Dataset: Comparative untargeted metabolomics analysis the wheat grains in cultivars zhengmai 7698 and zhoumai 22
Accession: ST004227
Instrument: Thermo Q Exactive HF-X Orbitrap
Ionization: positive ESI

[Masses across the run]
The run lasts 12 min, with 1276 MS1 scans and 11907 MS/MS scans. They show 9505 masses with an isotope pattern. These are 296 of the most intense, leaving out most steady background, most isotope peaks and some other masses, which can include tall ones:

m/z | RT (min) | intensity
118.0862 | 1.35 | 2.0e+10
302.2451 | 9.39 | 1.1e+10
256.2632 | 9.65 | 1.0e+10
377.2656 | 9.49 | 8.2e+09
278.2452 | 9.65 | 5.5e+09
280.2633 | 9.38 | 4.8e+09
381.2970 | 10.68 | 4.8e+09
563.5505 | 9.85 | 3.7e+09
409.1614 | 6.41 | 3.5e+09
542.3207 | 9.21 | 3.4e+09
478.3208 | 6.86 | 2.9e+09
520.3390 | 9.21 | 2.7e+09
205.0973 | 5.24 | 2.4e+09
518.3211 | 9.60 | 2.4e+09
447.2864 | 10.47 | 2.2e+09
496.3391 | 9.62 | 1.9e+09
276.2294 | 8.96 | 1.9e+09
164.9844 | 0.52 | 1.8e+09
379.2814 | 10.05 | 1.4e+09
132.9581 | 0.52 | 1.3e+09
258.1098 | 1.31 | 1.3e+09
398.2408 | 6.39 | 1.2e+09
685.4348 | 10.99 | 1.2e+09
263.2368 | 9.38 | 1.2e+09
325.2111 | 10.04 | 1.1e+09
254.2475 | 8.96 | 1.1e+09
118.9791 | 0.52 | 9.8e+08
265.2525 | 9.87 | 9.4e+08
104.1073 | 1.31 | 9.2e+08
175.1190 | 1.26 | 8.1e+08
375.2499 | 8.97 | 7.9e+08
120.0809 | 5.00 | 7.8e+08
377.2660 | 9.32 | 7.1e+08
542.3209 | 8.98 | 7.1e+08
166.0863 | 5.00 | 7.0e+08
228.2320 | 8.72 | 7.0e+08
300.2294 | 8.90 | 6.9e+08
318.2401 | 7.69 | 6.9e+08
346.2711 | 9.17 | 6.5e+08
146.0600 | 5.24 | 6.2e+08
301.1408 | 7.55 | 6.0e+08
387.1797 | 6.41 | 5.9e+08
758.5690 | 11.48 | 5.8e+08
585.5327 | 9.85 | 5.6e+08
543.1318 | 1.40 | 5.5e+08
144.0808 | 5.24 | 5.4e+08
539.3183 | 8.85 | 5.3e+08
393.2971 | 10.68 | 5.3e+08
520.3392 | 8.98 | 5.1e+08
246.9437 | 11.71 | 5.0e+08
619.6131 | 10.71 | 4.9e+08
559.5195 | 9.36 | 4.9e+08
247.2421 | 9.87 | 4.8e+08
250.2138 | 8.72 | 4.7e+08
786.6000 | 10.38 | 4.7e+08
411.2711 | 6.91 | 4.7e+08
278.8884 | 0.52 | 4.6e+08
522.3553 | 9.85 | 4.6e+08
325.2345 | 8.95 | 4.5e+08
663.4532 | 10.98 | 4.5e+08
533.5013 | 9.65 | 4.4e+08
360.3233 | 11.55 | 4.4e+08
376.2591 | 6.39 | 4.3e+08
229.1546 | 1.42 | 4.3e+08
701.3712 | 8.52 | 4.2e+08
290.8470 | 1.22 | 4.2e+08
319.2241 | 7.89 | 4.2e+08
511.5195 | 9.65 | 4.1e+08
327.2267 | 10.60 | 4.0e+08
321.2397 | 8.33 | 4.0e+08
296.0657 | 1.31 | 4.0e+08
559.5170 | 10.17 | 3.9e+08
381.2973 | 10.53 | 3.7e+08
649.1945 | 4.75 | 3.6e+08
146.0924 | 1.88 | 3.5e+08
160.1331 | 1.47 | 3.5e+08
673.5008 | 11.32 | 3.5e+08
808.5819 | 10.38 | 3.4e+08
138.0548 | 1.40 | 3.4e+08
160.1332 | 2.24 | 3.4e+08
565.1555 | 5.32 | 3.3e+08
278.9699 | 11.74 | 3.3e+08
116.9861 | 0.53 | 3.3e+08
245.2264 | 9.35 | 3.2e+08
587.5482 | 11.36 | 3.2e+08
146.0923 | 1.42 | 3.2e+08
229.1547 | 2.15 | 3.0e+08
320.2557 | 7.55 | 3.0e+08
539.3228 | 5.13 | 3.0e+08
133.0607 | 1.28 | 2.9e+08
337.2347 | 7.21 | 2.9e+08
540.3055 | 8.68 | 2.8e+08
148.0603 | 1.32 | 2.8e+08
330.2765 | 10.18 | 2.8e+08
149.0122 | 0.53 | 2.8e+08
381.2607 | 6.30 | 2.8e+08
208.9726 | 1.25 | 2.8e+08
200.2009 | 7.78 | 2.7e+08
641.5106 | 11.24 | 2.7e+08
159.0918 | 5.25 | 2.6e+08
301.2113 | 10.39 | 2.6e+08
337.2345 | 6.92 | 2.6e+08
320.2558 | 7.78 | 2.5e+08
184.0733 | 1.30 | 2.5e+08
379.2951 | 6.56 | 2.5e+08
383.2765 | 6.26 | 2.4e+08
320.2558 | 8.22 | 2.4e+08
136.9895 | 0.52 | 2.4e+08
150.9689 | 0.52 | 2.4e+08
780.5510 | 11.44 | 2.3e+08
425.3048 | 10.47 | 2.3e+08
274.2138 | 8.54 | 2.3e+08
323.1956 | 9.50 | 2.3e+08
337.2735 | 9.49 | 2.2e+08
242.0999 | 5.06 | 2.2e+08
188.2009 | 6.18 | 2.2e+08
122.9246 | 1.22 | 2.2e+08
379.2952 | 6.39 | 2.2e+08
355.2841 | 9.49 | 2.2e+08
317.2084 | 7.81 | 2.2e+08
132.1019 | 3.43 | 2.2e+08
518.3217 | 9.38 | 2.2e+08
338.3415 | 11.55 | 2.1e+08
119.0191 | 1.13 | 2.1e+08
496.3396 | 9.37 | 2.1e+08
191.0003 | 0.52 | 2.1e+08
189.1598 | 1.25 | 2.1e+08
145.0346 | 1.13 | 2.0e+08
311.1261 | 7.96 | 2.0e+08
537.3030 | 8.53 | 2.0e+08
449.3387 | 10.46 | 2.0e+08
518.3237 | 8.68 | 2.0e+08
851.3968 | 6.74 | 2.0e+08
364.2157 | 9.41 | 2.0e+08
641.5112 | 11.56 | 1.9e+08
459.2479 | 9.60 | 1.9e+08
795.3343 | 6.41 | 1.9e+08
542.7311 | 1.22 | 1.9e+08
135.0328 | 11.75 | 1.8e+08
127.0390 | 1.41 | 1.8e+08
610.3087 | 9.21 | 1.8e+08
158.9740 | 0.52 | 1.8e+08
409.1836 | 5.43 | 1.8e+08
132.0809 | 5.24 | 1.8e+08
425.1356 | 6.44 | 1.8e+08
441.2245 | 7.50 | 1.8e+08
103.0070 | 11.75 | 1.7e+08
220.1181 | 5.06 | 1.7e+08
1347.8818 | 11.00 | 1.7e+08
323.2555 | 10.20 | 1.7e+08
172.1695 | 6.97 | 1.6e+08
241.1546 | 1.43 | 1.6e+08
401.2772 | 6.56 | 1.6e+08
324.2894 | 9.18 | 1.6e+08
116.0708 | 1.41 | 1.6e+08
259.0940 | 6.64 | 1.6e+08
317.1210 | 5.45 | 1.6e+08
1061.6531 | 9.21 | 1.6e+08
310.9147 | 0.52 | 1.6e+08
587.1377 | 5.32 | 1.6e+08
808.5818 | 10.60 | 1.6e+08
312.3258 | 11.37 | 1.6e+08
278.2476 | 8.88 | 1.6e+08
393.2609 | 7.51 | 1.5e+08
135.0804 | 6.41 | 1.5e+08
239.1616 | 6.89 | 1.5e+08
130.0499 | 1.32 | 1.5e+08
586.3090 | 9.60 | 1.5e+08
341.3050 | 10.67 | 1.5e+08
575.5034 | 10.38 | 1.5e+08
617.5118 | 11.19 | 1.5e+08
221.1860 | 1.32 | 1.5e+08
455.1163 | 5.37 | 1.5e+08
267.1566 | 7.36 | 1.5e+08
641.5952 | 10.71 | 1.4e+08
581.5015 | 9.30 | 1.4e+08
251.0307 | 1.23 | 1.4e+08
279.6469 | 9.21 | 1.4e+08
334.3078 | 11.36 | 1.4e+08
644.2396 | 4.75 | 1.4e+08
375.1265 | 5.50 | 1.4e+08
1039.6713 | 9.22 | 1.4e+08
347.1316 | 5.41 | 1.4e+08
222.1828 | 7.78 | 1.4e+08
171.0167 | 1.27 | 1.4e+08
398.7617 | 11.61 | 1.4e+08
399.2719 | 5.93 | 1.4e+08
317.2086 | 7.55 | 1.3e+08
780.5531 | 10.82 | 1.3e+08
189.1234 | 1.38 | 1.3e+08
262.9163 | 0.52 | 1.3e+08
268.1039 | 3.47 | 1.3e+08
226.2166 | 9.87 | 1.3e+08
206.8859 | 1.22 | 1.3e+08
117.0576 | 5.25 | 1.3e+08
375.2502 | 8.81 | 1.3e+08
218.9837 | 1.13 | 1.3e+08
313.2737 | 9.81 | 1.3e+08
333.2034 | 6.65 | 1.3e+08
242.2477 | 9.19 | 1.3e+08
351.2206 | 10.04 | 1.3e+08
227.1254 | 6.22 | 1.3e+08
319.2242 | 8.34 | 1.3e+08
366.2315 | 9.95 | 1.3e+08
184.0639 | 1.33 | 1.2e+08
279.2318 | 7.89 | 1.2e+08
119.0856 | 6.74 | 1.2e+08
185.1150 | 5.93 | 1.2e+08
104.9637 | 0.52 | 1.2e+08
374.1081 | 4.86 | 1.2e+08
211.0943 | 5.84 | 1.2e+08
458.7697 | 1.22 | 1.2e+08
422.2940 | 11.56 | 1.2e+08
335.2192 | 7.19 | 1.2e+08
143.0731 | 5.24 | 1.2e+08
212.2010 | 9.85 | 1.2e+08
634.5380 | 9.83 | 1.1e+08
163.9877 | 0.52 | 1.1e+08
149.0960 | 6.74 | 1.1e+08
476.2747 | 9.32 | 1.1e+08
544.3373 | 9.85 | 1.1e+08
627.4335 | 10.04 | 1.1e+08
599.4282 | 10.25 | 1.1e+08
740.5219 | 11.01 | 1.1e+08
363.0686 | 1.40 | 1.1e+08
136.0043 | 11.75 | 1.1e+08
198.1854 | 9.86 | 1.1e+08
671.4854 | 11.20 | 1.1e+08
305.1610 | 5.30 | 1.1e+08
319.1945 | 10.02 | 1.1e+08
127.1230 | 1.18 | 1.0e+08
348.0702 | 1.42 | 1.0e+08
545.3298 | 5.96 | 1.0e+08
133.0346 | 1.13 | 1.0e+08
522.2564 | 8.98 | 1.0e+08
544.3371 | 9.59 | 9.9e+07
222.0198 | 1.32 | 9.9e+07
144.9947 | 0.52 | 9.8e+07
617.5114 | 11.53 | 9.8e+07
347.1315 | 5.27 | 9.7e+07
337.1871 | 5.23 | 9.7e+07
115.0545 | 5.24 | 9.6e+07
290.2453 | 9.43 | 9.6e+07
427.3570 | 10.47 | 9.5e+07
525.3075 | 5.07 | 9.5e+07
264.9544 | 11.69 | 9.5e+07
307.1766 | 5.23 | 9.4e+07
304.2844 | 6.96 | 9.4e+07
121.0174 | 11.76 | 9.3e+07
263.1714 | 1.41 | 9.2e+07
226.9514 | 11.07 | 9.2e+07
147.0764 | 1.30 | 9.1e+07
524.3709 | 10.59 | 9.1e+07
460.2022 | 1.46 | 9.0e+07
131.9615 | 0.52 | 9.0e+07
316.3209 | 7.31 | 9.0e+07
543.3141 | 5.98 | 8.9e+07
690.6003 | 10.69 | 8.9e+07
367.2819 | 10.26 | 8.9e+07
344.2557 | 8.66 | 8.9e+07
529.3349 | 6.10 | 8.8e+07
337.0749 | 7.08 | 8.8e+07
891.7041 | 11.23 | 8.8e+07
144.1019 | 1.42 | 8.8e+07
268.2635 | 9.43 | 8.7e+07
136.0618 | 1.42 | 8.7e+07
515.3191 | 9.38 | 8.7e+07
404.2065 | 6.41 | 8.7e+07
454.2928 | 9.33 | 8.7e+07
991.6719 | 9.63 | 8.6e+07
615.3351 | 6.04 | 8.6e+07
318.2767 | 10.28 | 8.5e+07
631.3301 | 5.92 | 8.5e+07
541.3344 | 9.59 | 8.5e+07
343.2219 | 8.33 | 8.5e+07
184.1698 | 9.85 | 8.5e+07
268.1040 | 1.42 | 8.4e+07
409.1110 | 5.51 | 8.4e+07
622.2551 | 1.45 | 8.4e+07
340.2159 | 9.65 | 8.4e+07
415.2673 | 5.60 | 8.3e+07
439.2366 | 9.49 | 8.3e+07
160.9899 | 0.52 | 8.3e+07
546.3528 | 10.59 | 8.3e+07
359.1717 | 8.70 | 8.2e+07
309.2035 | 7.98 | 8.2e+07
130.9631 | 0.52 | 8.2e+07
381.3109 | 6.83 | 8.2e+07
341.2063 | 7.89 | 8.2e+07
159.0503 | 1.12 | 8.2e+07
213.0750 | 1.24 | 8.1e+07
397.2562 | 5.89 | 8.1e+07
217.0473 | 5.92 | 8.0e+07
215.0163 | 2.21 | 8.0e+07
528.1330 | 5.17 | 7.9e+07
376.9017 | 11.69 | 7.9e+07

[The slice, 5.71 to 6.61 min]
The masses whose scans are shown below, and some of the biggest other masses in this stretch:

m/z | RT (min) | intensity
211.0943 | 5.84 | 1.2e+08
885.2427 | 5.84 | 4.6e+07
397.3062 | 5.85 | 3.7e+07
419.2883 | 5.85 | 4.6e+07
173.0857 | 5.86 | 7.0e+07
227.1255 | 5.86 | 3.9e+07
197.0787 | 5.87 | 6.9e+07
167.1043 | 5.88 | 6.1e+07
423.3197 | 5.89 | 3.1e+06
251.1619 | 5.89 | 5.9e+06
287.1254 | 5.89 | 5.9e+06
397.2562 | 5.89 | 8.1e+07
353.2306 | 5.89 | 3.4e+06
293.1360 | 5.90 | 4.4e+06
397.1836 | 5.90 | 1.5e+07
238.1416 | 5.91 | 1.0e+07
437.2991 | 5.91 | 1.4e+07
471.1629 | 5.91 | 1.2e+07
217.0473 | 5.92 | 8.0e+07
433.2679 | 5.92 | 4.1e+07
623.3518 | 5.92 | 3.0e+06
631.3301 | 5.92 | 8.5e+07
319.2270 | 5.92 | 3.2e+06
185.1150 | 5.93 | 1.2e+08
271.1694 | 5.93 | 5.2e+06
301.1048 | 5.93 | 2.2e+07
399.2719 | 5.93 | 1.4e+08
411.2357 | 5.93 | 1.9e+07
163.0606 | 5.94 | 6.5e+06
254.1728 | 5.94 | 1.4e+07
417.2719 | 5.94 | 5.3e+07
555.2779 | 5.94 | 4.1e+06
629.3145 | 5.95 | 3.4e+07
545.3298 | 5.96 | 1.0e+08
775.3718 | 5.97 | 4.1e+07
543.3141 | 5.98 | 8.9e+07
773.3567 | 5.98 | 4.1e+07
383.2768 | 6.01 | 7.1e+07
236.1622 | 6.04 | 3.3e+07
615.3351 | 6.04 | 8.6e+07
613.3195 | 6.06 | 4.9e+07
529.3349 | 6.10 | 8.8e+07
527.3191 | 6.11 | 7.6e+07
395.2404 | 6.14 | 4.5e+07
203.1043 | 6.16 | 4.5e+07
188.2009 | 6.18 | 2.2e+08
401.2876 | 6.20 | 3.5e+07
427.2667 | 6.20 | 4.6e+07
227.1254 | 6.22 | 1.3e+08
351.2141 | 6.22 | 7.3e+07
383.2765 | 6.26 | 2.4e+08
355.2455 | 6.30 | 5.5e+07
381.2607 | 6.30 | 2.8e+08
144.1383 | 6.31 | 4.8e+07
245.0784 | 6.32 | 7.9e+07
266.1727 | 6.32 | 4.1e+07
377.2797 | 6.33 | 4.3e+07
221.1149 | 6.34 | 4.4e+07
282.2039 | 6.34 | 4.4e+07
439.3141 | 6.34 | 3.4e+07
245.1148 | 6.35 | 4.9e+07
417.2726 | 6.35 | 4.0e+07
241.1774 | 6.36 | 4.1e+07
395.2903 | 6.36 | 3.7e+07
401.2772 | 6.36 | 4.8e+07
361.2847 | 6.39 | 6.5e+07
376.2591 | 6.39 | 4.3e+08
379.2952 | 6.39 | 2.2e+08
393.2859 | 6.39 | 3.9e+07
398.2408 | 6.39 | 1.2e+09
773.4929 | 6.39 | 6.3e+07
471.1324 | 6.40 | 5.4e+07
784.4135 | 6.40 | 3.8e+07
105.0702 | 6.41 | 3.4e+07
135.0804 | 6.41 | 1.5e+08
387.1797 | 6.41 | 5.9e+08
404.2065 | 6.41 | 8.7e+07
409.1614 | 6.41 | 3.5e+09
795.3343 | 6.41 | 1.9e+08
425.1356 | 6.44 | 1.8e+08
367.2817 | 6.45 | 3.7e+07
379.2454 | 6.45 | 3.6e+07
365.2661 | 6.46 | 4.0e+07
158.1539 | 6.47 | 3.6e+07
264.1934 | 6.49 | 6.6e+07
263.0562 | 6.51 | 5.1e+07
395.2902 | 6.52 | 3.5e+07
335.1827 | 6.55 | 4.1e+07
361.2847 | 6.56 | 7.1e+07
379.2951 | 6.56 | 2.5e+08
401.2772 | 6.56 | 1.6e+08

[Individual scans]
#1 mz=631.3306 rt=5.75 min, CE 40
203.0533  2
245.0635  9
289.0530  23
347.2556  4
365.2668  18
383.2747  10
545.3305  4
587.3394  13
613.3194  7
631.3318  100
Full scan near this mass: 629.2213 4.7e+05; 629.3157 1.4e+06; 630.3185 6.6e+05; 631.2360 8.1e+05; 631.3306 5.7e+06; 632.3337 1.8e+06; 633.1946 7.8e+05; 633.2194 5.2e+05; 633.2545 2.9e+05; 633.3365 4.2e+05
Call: Likely formula C29H52O13 ([M+Na]+, ion C29H52NaO13+).
Assigned peaks: m/z 203.0533 C6H12NaO6+; m/z 245.0635 C8H14NaO7+; m/z 289.0530 C9H14NaO9+; m/z 347.2556 C20H36NaO3+; m/z 365.2668 C20H38NaO4+; m/z 545.3305 C26H50NaO10+ (loss of C3H2O3); m/z 587.3394 C28H52NaO11+ (loss of CO2); m/z 613.3194 C29H50NaO12+ (loss of H2O); m/z 631.3318 precursor

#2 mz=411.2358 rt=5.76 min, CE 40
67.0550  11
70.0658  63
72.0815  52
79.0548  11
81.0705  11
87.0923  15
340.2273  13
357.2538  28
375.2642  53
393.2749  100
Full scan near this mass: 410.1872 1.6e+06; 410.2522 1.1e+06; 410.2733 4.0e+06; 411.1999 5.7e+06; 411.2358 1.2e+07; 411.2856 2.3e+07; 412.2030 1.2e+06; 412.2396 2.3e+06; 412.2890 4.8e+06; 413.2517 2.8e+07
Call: Small ions: 87.0923 C4H11N2+, 81.0705 C6H9+, 79.0548 C6H7+, 72.0815 C4H10N+, 70.0658 C4H8N+, 67.0550 C5H7+. Commonly read as 70.0658 (proline immonium), though other structures fit. The spectrum may be mixed.

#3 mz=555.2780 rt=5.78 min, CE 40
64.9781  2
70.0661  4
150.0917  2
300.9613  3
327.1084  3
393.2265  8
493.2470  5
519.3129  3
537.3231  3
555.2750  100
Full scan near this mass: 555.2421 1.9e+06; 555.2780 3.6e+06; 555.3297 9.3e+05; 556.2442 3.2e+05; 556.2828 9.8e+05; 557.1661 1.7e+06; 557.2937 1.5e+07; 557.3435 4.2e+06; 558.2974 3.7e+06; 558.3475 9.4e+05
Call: Losses from the precursor: C6H10O5 to 393.2265. Small ions: 150.0917 C9H12NO+, 70.0661 C4H8N+. Commonly read as 70.0661 (proline immonium), though other structures fit.

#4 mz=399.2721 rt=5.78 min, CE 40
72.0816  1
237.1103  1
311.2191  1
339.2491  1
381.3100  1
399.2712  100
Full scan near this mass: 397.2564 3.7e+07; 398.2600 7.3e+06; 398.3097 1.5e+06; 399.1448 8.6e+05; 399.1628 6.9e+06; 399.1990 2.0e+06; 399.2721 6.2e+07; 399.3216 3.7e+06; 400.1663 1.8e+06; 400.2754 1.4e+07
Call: Ion formula probably C20H40NaO6+. A better scan would help confirm this.

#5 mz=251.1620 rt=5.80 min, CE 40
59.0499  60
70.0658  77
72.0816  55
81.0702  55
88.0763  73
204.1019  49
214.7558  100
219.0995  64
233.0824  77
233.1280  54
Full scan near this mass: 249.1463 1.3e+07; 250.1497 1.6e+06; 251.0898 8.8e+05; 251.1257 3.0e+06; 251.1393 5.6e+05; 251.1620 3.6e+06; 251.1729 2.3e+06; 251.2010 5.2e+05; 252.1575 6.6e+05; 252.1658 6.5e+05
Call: Small ions: 88.0763 C4H10NO+, 81.0702 C6H9+, 72.0816 C4H10N+, 70.0658 C4H8N+, 59.0499 C3H7O+. Commonly read as 70.0658 (proline immonium), though other structures fit. The spectrum may be mixed.

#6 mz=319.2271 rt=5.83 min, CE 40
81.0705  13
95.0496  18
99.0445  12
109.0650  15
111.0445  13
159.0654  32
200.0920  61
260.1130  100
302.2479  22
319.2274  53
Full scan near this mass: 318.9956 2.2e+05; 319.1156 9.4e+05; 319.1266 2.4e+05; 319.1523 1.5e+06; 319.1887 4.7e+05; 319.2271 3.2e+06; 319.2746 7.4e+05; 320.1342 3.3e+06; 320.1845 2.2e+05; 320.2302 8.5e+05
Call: Ion formula C20H31O3+; adduct and structure open. The spectrum may be mixed.

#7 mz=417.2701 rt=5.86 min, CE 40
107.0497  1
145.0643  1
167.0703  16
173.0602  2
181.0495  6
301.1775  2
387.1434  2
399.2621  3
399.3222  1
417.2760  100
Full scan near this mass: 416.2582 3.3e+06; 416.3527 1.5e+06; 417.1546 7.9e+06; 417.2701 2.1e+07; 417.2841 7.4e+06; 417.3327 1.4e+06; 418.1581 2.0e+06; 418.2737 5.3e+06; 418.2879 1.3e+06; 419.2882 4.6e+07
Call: Ion formula probably C22H38N2NaO4+. Another ion of the same compound would help confirm this.
Assigned peaks: m/z 107.0497 C7H7O+; m/z 145.0643 C10H9O+; m/z 167.0703 C9H11O3+; m/z 173.0602 C11H9O2+; m/z 181.0495 C9H9O4+; m/z 301.1775 C17H26NaO3+; m/z 399.2621 C22H36N2NaO3+ (loss of H2O); m/z 417.2760 precursor

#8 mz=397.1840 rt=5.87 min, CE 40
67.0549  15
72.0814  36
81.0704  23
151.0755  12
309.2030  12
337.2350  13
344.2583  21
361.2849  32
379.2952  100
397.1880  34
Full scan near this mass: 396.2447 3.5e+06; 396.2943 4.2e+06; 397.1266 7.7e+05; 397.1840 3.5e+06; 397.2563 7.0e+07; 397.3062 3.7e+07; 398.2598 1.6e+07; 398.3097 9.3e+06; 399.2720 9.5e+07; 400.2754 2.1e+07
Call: Small ions: 81.0704 C6H9+, 72.0814 C4H10N+, 67.0549 C5H7+. The spectrum may be mixed.

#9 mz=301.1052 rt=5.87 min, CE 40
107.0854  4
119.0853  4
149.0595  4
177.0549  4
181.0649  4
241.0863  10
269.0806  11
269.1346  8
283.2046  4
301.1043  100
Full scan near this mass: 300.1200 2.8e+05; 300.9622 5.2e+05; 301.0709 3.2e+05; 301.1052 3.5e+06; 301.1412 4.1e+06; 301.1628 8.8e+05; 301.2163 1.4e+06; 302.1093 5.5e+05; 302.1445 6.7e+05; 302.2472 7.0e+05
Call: Ion formula probably C15H18NaO5+. A better scan would help confirm this. The spectrum may be mixed.
Assigned peaks: m/z 107.0854 C8H11+; m/z 119.0853 C9H11+; m/z 149.0595 C9H9O2+; m/z 177.0549 C10H9O3+; m/z 181.0649 C13H9O+; m/z 241.0863 C15H13O3+; m/z 301.1043 precursor

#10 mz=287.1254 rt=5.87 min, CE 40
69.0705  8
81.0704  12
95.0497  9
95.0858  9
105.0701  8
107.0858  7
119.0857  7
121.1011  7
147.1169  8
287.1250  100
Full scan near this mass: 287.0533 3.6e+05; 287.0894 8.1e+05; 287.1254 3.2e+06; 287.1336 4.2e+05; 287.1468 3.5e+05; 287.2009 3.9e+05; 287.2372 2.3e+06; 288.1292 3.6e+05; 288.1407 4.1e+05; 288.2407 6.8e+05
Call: Likely formula C15H20O4 ([M+Na]+, ion C15H20NaO4+). The spectrum may be mixed.
Assigned peaks: m/z 69.0705 C5H9+; m/z 81.0704 C6H9+; m/z 95.0497 C6H7O+; m/z 95.0858 C7H11+; m/z 105.0701 C8H9+; m/z 107.0858 C8H11+; m/z 119.0857 C9H11+; m/z 121.1011 C9H13+; m/z 147.1169 C11H15+; m/z 287.1250 precursor

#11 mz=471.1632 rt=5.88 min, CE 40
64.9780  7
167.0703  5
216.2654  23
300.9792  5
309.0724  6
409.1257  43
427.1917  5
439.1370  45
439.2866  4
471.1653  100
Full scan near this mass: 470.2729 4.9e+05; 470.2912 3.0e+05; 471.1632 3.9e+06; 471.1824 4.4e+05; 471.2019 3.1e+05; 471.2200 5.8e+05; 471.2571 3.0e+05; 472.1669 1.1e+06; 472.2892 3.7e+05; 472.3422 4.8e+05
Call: Likely formula C23H28O9 ([M+Na]+, ion C23H28NaO9+).
Assigned peaks: m/z 167.0703 C9H11O3+; m/z 409.1257 C21H22NaO7+ (loss of C2H6O2); m/z 439.1370 C22H24NaO8+ (loss of CH4O); m/z 471.1653 precursor

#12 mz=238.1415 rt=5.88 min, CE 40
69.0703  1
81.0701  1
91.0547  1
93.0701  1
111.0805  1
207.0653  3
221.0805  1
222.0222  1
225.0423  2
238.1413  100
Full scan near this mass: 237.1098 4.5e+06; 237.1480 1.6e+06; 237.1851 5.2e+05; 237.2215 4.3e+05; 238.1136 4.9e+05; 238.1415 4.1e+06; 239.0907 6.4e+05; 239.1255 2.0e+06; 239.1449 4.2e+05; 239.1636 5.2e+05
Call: Small ions: 81.0701 C6H9+, 69.0703 C5H9+.

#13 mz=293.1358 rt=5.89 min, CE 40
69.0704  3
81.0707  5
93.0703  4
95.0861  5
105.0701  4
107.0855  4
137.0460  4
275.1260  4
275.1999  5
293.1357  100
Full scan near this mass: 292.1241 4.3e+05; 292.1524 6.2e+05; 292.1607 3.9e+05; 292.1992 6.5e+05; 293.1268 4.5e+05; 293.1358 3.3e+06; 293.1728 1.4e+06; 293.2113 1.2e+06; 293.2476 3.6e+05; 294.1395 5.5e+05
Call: Losses from the precursor: H2O to 275.1260. Small ions: 107.0855 C8H11+, 105.0701 C8H9+, 95.0861 C7H11+, 93.0703 C7H9+, 81.0707 C6H9+, 69.0704 C5H9+. The spectrum may be mixed.

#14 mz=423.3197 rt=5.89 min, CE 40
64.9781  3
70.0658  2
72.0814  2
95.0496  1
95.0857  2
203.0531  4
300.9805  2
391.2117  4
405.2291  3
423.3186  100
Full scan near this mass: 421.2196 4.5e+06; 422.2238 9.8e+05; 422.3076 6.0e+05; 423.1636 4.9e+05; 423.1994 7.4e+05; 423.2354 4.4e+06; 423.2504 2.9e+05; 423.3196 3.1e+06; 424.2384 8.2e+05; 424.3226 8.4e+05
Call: Small ions: 95.0857 C7H11+, 95.0496 C6H7O+, 72.0814 C4H10N+, 70.0658 C4H8N+. Commonly read as 70.0658 (proline immonium), though other structures fit. The spectrum may be mixed.

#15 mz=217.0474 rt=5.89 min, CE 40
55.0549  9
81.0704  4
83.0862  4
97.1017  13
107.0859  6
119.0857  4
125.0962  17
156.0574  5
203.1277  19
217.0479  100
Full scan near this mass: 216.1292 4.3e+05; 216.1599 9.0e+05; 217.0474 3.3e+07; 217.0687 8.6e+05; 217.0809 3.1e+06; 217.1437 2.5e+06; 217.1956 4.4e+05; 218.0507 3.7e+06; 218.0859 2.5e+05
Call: Likely formula C10H10O4 ([M+Na]+, ion C10H10NaO4+).

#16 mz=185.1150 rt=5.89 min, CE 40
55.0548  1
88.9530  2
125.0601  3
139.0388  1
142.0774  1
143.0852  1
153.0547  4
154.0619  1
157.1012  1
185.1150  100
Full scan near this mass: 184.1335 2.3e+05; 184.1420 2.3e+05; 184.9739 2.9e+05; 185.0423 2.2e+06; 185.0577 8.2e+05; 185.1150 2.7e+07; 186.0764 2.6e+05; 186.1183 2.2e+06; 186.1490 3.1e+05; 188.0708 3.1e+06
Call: Small ions: 125.0601 C7H9O2+.

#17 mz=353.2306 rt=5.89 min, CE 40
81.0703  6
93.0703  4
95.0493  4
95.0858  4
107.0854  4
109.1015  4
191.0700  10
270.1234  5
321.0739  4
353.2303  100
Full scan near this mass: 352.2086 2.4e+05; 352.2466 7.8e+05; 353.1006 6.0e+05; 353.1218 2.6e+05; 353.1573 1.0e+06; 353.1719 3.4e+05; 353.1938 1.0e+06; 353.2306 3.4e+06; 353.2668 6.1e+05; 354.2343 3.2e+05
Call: Small ions: 109.1015 C8H13+, 107.0854 C8H11+, 95.0858 C7H11+, 95.0493 C6H7O+, 93.0703 C7H9+, 81.0703 C6H9+. The spectrum may be mixed.

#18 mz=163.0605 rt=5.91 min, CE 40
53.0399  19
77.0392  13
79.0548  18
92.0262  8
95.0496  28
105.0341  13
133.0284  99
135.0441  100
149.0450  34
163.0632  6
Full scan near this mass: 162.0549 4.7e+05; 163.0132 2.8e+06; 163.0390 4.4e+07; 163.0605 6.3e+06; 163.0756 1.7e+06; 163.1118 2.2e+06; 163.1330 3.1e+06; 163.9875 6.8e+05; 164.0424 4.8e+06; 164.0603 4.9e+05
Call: Ion formula C6H11O5+; adduct and structure open. May be an in-source fragment. The spectrum may be mixed.

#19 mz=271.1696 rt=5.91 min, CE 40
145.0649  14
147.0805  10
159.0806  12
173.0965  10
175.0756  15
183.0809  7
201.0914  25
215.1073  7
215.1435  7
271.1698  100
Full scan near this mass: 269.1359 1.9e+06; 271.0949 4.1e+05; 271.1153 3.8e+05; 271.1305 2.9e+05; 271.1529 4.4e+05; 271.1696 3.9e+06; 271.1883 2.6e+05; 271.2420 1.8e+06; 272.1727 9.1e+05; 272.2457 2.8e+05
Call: Ion formula C18H23O2+; adduct and structure open.
Assigned peaks: m/z 145.0649 C10H9O+; m/z 147.0805 C10H11O+; m/z 159.0806 C11H11O+; m/z 173.0965 C12H13O+ (loss of C6H10O); m/z 175.0756 C11H11O2+ (loss of C7H12); m/z 183.0809 C13H11O+ (loss of C5H12O); m/z 201.0914 C13H13O2+ (loss of C5H10); m/z 215.1073 C14H15O2+ (loss of C4H8); m/z 215.1435 C15H19O+ (loss of C3H4O); m/z 271.1698 precursor

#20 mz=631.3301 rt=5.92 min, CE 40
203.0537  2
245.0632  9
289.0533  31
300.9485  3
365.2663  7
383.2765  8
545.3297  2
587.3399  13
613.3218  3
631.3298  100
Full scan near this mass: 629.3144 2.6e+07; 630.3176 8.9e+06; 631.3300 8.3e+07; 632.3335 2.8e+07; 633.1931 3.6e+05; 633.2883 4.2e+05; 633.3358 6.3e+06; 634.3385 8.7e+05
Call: Likely formula C29H52O13 ([M+Na]+, ion C29H52NaO13+).
Assigned peaks: m/z 203.0537 C6H12NaO6+; m/z 245.0632 C8H14NaO7+; m/z 289.0533 C9H14NaO9+; m/z 365.2663 C20H38NaO4+; m/z 383.2765 C20H40NaO5+; m/z 545.3297 C26H50NaO10+ (loss of C3H2O3); m/z 587.3399 C28H52NaO11+ (loss of CO2); m/z 613.3218 C29H50NaO12+ (loss of H2O); m/z 631.3298 precursor

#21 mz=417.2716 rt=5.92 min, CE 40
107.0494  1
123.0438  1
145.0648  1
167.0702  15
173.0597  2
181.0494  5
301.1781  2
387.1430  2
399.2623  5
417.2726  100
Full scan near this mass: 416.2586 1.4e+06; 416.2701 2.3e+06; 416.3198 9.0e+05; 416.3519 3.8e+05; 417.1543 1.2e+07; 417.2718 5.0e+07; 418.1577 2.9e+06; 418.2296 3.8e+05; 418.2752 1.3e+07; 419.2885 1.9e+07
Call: Likely formula C22H38N2O4 ([M+Na]+, ion C22H38N2NaO4+). Another ion of the same compound would help confirm this.
Assigned peaks: m/z 107.0494 C7H7O+; m/z 123.0438 C7H7O2+; m/z 145.0648 C10H9O+; m/z 167.0702 C9H11O3+; m/z 173.0597 C11H9O2+; m/z 181.0494 C9H9O4+; m/z 301.1781 C17H26NaO3+; m/z 399.2623 C22H36N2NaO3+ (loss of H2O); m/z 417.2726 precursor

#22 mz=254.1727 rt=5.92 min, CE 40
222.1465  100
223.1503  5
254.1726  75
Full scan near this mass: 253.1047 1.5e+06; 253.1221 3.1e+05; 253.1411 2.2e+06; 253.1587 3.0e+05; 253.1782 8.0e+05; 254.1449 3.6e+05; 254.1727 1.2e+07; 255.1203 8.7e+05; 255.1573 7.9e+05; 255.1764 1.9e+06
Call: Ion formula C12H25NNaO3+; adduct and structure open. Another ion of the same compound would help confirm this.
Assigned peaks: m/z 222.1465 C11H21NNaO2+ (loss of CH4O); m/z 254.1726 precursor

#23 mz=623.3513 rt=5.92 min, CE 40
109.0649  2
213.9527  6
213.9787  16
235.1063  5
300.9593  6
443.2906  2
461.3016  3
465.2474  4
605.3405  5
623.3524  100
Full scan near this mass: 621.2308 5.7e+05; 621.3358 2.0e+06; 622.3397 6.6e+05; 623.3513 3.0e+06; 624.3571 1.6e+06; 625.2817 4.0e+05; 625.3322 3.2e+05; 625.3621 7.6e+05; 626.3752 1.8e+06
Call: Losses from the precursor: H2O to 605.3405, C6H10O5 to 461.3016, C6H12O6 to 443.2906. Small ions: 109.0649 C7H9O+.

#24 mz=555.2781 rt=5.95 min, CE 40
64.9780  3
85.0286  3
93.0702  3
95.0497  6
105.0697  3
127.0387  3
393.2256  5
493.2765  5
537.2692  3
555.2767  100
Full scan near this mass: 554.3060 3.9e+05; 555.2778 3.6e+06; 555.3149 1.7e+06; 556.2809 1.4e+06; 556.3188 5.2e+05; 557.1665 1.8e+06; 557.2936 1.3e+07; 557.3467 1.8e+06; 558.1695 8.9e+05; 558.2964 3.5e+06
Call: Tentative formulas, best first: C23H43N2O13+ 0.11. Losses from the precursor: H2O to 537.2692, C6H10O5 to 393.2256. Small ions: 105.0697 C8H9+, 95.0497 C6H7O+, 93.0702 C7H9+, 85.0286 C4H5O2+.

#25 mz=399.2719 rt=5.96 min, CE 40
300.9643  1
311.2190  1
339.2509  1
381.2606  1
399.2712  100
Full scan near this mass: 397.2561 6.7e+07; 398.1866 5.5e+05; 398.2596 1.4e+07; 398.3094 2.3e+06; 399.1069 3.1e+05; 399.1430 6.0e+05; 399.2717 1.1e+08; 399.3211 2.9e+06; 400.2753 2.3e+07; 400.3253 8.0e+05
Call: Likely formula C20H40O6 ([M+Na]+, ion C20H40NaO6+).
Assigned peaks: m/z 311.2190 C16H32NaO4+ (loss of C4H8O2); m/z 339.2509 C18H36NaO4+ (loss of C2H4O2); m/z 381.2606 C20H38NaO5+ (loss of H2O); m/z 399.2712 precursor

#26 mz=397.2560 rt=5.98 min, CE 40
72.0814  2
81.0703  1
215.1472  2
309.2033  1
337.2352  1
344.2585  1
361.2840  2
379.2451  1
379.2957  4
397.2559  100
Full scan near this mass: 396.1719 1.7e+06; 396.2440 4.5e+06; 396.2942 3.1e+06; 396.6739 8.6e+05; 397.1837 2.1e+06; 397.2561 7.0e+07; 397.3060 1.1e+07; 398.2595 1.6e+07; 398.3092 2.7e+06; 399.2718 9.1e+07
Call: Losses from the precursor: C2H4O2 to 337.2352. Small ions: 81.0703 C6H9+, 72.0814 C4H10N+.

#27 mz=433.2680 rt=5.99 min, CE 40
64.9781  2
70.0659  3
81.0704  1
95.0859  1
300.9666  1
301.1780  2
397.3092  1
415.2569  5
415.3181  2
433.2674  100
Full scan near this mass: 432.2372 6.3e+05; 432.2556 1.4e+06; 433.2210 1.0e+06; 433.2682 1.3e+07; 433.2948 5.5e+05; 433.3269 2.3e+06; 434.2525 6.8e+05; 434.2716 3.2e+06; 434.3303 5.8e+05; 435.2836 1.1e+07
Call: Small ions: 95.0859 C7H11+, 81.0704 C6H9+, 70.0659 C4H8N+. Commonly read as 70.0659 (proline immonium), though other structures fit.

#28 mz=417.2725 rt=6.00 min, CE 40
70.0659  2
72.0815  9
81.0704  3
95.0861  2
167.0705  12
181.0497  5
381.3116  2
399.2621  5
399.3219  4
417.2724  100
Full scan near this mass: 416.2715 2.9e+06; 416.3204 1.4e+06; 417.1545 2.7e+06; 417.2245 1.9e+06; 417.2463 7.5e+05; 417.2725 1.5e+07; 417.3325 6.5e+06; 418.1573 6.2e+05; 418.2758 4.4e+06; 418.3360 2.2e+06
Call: Likely formula C22H38N2O4 ([M+Na]+, ion C22H38N2NaO4+). Another ion of the same compound would help confirm this.
Assigned peaks: m/z 70.0659 C4H8N+; m/z 72.0815 C4H10N+; m/z 81.0704 C6H9+; m/z 95.0861 C7H11+; m/z 167.0705 C9H11O3+; m/z 181.0497 C9H9O4+; m/z 399.2621 C22H36N2NaO3+ (loss of H2O); m/z 417.2724 precursor

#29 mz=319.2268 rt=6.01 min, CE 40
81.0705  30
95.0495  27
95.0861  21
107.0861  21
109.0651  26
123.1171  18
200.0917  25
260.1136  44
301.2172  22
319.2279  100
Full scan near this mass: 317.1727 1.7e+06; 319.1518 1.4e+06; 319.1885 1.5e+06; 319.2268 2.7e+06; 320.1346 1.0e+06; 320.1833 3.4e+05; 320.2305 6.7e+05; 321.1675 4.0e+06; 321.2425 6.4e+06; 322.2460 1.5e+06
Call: Ion formula C20H31O3+; adduct and structure open. The spectrum may be mixed.
Assigned peaks: m/z 81.0705 C6H9+; m/z 95.0495 C6H7O+; m/z 95.0861 C7H11+; m/z 107.0861 C8H11+; m/z 109.0651 C7H9O+; m/z 123.1171 C9H15+; m/z 301.2172 C20H29O2+ (loss of H2O); m/z 319.2279 precursor

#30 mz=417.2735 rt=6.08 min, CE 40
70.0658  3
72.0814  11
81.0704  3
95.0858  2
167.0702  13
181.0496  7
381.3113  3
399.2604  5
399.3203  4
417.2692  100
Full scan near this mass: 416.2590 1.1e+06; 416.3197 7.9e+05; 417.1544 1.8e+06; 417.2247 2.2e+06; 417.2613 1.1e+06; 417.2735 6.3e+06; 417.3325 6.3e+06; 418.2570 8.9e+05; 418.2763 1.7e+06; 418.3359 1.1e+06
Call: Small ions: 95.0858 C7H11+, 81.0704 C6H9+, 72.0814 C4H10N+, 70.0658 C4H8N+. Commonly read as 70.0658 (proline immonium), though other structures fit. The spectrum may be mixed.

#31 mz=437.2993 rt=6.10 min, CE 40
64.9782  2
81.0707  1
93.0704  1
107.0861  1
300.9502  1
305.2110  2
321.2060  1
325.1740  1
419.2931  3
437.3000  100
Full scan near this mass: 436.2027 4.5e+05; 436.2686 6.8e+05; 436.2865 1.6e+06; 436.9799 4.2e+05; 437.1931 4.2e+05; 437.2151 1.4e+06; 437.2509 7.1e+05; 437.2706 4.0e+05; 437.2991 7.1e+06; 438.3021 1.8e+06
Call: Small ions: 107.0861 C8H11+, 93.0704 C7H9+, 81.0707 C6H9+.

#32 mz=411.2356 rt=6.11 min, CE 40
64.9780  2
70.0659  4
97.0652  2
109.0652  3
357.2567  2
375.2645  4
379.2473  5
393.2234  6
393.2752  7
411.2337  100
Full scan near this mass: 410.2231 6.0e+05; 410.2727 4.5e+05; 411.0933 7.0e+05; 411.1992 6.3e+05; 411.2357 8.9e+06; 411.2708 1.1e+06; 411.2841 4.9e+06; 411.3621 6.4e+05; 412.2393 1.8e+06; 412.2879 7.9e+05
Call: Small ions: 109.0652 C7H9O+, 97.0652 C6H9O+, 70.0659 C4H8N+. Commonly read as 70.0659 (proline immonium), though other structures fit.

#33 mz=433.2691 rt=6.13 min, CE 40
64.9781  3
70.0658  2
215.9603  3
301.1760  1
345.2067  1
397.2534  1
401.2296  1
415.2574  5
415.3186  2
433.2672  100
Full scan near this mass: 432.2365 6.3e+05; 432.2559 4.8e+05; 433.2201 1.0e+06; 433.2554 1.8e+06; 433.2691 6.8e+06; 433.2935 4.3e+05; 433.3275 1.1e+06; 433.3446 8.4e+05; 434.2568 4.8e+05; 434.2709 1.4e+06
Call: Small ions: 70.0658 C4H8N+. Commonly read as 70.0658 (proline immonium), though other structures fit.

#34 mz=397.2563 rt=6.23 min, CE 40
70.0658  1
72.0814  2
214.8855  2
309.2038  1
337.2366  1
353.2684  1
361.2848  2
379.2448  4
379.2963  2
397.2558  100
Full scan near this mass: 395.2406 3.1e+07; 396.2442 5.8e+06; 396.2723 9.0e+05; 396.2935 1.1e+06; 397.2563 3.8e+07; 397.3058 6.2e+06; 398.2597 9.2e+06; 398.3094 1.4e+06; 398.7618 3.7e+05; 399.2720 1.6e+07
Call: Losses from the precursor: CO2 to 353.2684, C2H4O2 to 337.2366. Small ions: 72.0814 C4H10N+, 70.0658 C4H8N+. Commonly read as 70.0658 (proline immonium), though other structures fit.

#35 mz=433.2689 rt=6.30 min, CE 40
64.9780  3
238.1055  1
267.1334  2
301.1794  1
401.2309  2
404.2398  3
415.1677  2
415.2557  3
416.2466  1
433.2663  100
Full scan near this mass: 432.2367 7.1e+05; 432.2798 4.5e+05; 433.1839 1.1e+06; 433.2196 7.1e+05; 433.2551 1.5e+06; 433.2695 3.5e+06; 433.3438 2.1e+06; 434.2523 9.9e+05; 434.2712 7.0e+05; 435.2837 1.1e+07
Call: Not annotated. The spectrum may be mixed.

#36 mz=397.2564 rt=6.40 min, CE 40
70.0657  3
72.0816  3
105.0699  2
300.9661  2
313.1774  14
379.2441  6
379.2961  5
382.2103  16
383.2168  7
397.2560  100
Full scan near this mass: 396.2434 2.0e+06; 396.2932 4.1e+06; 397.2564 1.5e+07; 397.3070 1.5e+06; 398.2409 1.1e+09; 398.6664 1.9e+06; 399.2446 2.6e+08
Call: Small ions: 105.0699 C8H9+, 72.0816 C4H10N+, 70.0657 C4H8N+. Commonly read as 70.0657 (proline immonium), though other structures fit.

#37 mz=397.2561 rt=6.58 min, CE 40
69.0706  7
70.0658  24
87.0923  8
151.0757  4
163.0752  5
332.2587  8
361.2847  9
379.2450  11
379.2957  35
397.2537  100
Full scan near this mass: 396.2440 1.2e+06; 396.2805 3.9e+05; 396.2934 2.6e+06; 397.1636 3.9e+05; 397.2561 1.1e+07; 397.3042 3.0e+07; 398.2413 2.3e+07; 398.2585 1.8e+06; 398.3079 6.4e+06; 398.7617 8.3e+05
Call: Small ions: 87.0923 C4H11N2+, 70.0658 C4H8N+, 69.0706 C5H9+. Commonly read as 70.0658 (proline immonium), though other structures fit. The spectrum may be mixed.

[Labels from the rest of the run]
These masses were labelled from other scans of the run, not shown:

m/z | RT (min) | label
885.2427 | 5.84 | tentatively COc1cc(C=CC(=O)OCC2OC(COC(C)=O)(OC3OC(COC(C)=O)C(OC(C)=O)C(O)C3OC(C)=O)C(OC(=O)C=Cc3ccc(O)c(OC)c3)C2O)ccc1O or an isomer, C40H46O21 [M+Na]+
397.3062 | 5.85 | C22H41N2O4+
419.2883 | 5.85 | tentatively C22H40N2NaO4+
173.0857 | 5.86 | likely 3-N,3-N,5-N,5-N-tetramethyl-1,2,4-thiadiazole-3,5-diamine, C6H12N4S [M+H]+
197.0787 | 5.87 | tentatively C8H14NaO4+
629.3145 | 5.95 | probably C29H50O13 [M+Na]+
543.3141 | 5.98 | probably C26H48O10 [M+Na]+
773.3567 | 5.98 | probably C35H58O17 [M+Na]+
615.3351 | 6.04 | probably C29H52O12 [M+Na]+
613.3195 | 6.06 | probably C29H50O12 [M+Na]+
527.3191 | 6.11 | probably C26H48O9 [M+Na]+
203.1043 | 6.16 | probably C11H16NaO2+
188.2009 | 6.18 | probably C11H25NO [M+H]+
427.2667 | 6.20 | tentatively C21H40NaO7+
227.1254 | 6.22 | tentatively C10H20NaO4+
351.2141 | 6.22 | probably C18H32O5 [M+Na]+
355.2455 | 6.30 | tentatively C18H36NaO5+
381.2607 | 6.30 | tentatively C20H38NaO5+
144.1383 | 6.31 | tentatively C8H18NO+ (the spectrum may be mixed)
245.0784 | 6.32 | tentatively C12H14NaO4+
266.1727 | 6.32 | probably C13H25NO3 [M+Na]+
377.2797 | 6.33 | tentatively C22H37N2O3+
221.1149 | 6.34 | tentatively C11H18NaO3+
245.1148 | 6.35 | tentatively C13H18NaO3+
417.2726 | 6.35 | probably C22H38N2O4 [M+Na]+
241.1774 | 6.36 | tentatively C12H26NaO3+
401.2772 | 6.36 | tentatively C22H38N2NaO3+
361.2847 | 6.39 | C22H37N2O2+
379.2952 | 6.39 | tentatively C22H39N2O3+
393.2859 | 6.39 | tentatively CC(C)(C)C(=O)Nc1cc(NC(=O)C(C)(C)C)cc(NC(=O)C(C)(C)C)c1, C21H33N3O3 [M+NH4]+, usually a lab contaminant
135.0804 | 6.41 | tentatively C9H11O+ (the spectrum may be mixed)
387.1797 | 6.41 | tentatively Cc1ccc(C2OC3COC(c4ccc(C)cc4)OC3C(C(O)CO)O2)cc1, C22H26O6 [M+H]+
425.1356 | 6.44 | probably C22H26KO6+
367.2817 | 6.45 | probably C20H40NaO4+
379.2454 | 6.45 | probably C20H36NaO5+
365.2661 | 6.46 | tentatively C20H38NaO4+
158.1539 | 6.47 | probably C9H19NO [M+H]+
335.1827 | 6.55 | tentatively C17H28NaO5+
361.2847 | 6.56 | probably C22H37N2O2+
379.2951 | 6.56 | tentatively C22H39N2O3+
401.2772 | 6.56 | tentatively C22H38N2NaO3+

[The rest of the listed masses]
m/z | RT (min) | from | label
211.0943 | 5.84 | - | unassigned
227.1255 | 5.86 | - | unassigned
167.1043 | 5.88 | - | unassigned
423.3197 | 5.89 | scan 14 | unassigned
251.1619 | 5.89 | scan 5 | unassigned
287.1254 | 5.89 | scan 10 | probably C15H20O4 [M+Na]+ (the spectrum may be mixed)
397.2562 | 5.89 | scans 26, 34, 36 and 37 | unassigned
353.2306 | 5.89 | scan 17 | unassigned
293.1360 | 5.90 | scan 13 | unassigned
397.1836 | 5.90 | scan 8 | unassigned
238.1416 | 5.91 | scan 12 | unassigned
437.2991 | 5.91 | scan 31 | unassigned
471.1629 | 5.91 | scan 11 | probably C23H28O9 [M+Na]+
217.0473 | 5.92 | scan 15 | probably C10H10O4 [M+Na]+
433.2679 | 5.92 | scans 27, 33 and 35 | unassigned
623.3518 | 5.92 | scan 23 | unassigned
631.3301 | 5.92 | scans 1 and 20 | probably C29H52O13 [M+Na]+
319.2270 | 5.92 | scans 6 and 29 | probably C20H31O3+ (the spectrum may be mixed)
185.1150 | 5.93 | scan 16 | unassigned
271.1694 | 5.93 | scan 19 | C18H23O2+
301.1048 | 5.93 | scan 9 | tentatively C15H18NaO5+ (the spectrum may be mixed)
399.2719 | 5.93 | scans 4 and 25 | probably C20H40O6 [M+Na]+
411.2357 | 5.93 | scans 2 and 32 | unassigned
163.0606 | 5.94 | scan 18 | probably C6H11O5+ (the spectrum may be mixed)
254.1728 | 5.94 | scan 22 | probably C12H25NNaO3+
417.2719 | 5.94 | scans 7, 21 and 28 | probably C22H38N2O4 [M+Na]+
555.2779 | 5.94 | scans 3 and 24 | unassigned
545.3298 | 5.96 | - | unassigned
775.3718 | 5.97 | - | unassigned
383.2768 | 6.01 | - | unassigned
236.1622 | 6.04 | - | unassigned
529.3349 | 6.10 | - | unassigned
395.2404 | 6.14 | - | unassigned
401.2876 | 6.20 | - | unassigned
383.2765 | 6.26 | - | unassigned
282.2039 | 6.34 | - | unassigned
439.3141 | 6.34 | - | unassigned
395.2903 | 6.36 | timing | probably [M+H]+ of the molecule that gives 417.2726 (C22H38N2O4)
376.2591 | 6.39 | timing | probably [M+H]+ of the molecule that gives 393.2859 (C21H33N3O3), usually a lab contaminant
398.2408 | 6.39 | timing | probably [M+Na]+ of the molecule that gives 393.2859 (C21H33N3O3), usually a lab contaminant
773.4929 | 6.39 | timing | probably [2M+Na]+ of the molecule that gives 393.2859 (C21H33N3O3), usually a lab contaminant
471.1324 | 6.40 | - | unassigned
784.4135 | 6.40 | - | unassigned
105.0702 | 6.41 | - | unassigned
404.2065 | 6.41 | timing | probably [M+NH4]+ of the molecule that gives 387.1797 (C22H26O6)
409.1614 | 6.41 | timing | probably [M+Na]+ of the molecule that gives 387.1797 (C22H26O6)
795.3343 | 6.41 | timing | probably [2M+Na]+ of the molecule that gives 387.1797 (C22H26O6)
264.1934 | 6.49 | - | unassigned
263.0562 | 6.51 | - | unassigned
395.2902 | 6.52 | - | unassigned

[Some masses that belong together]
- At 6.35 min, 2 masses probably come from one molecule, C22H38N2O4: 417.2726 [M+Na]+ and 395.2903 [M+H]+.
- At 6.39 min, 4 masses probably come from one molecule, tentatively CC(C)(C)C(=O)Nc1cc(NC(=O)C(C)(C)C)cc(NC(=O)C(C)(C)C)c1 (C21H33N3O3), usually a lab contaminant: 393.2859 [M+NH4]+, 376.2591 [M+H]+, 398.2408 [M+Na]+ and 773.4929 [2M+Na]+.
- At 6.41 min, 4 masses probably come from one molecule, tentatively Cc1ccc(C2OC3COC(c4ccc(C)cc4)OC3C(C(O)CO)O2)cc1 (C22H26O6): 387.1797 [M+H]+, 409.1614 [M+Na]+, 404.2065 [M+NH4]+ and 795.3343 [2M+Na]+.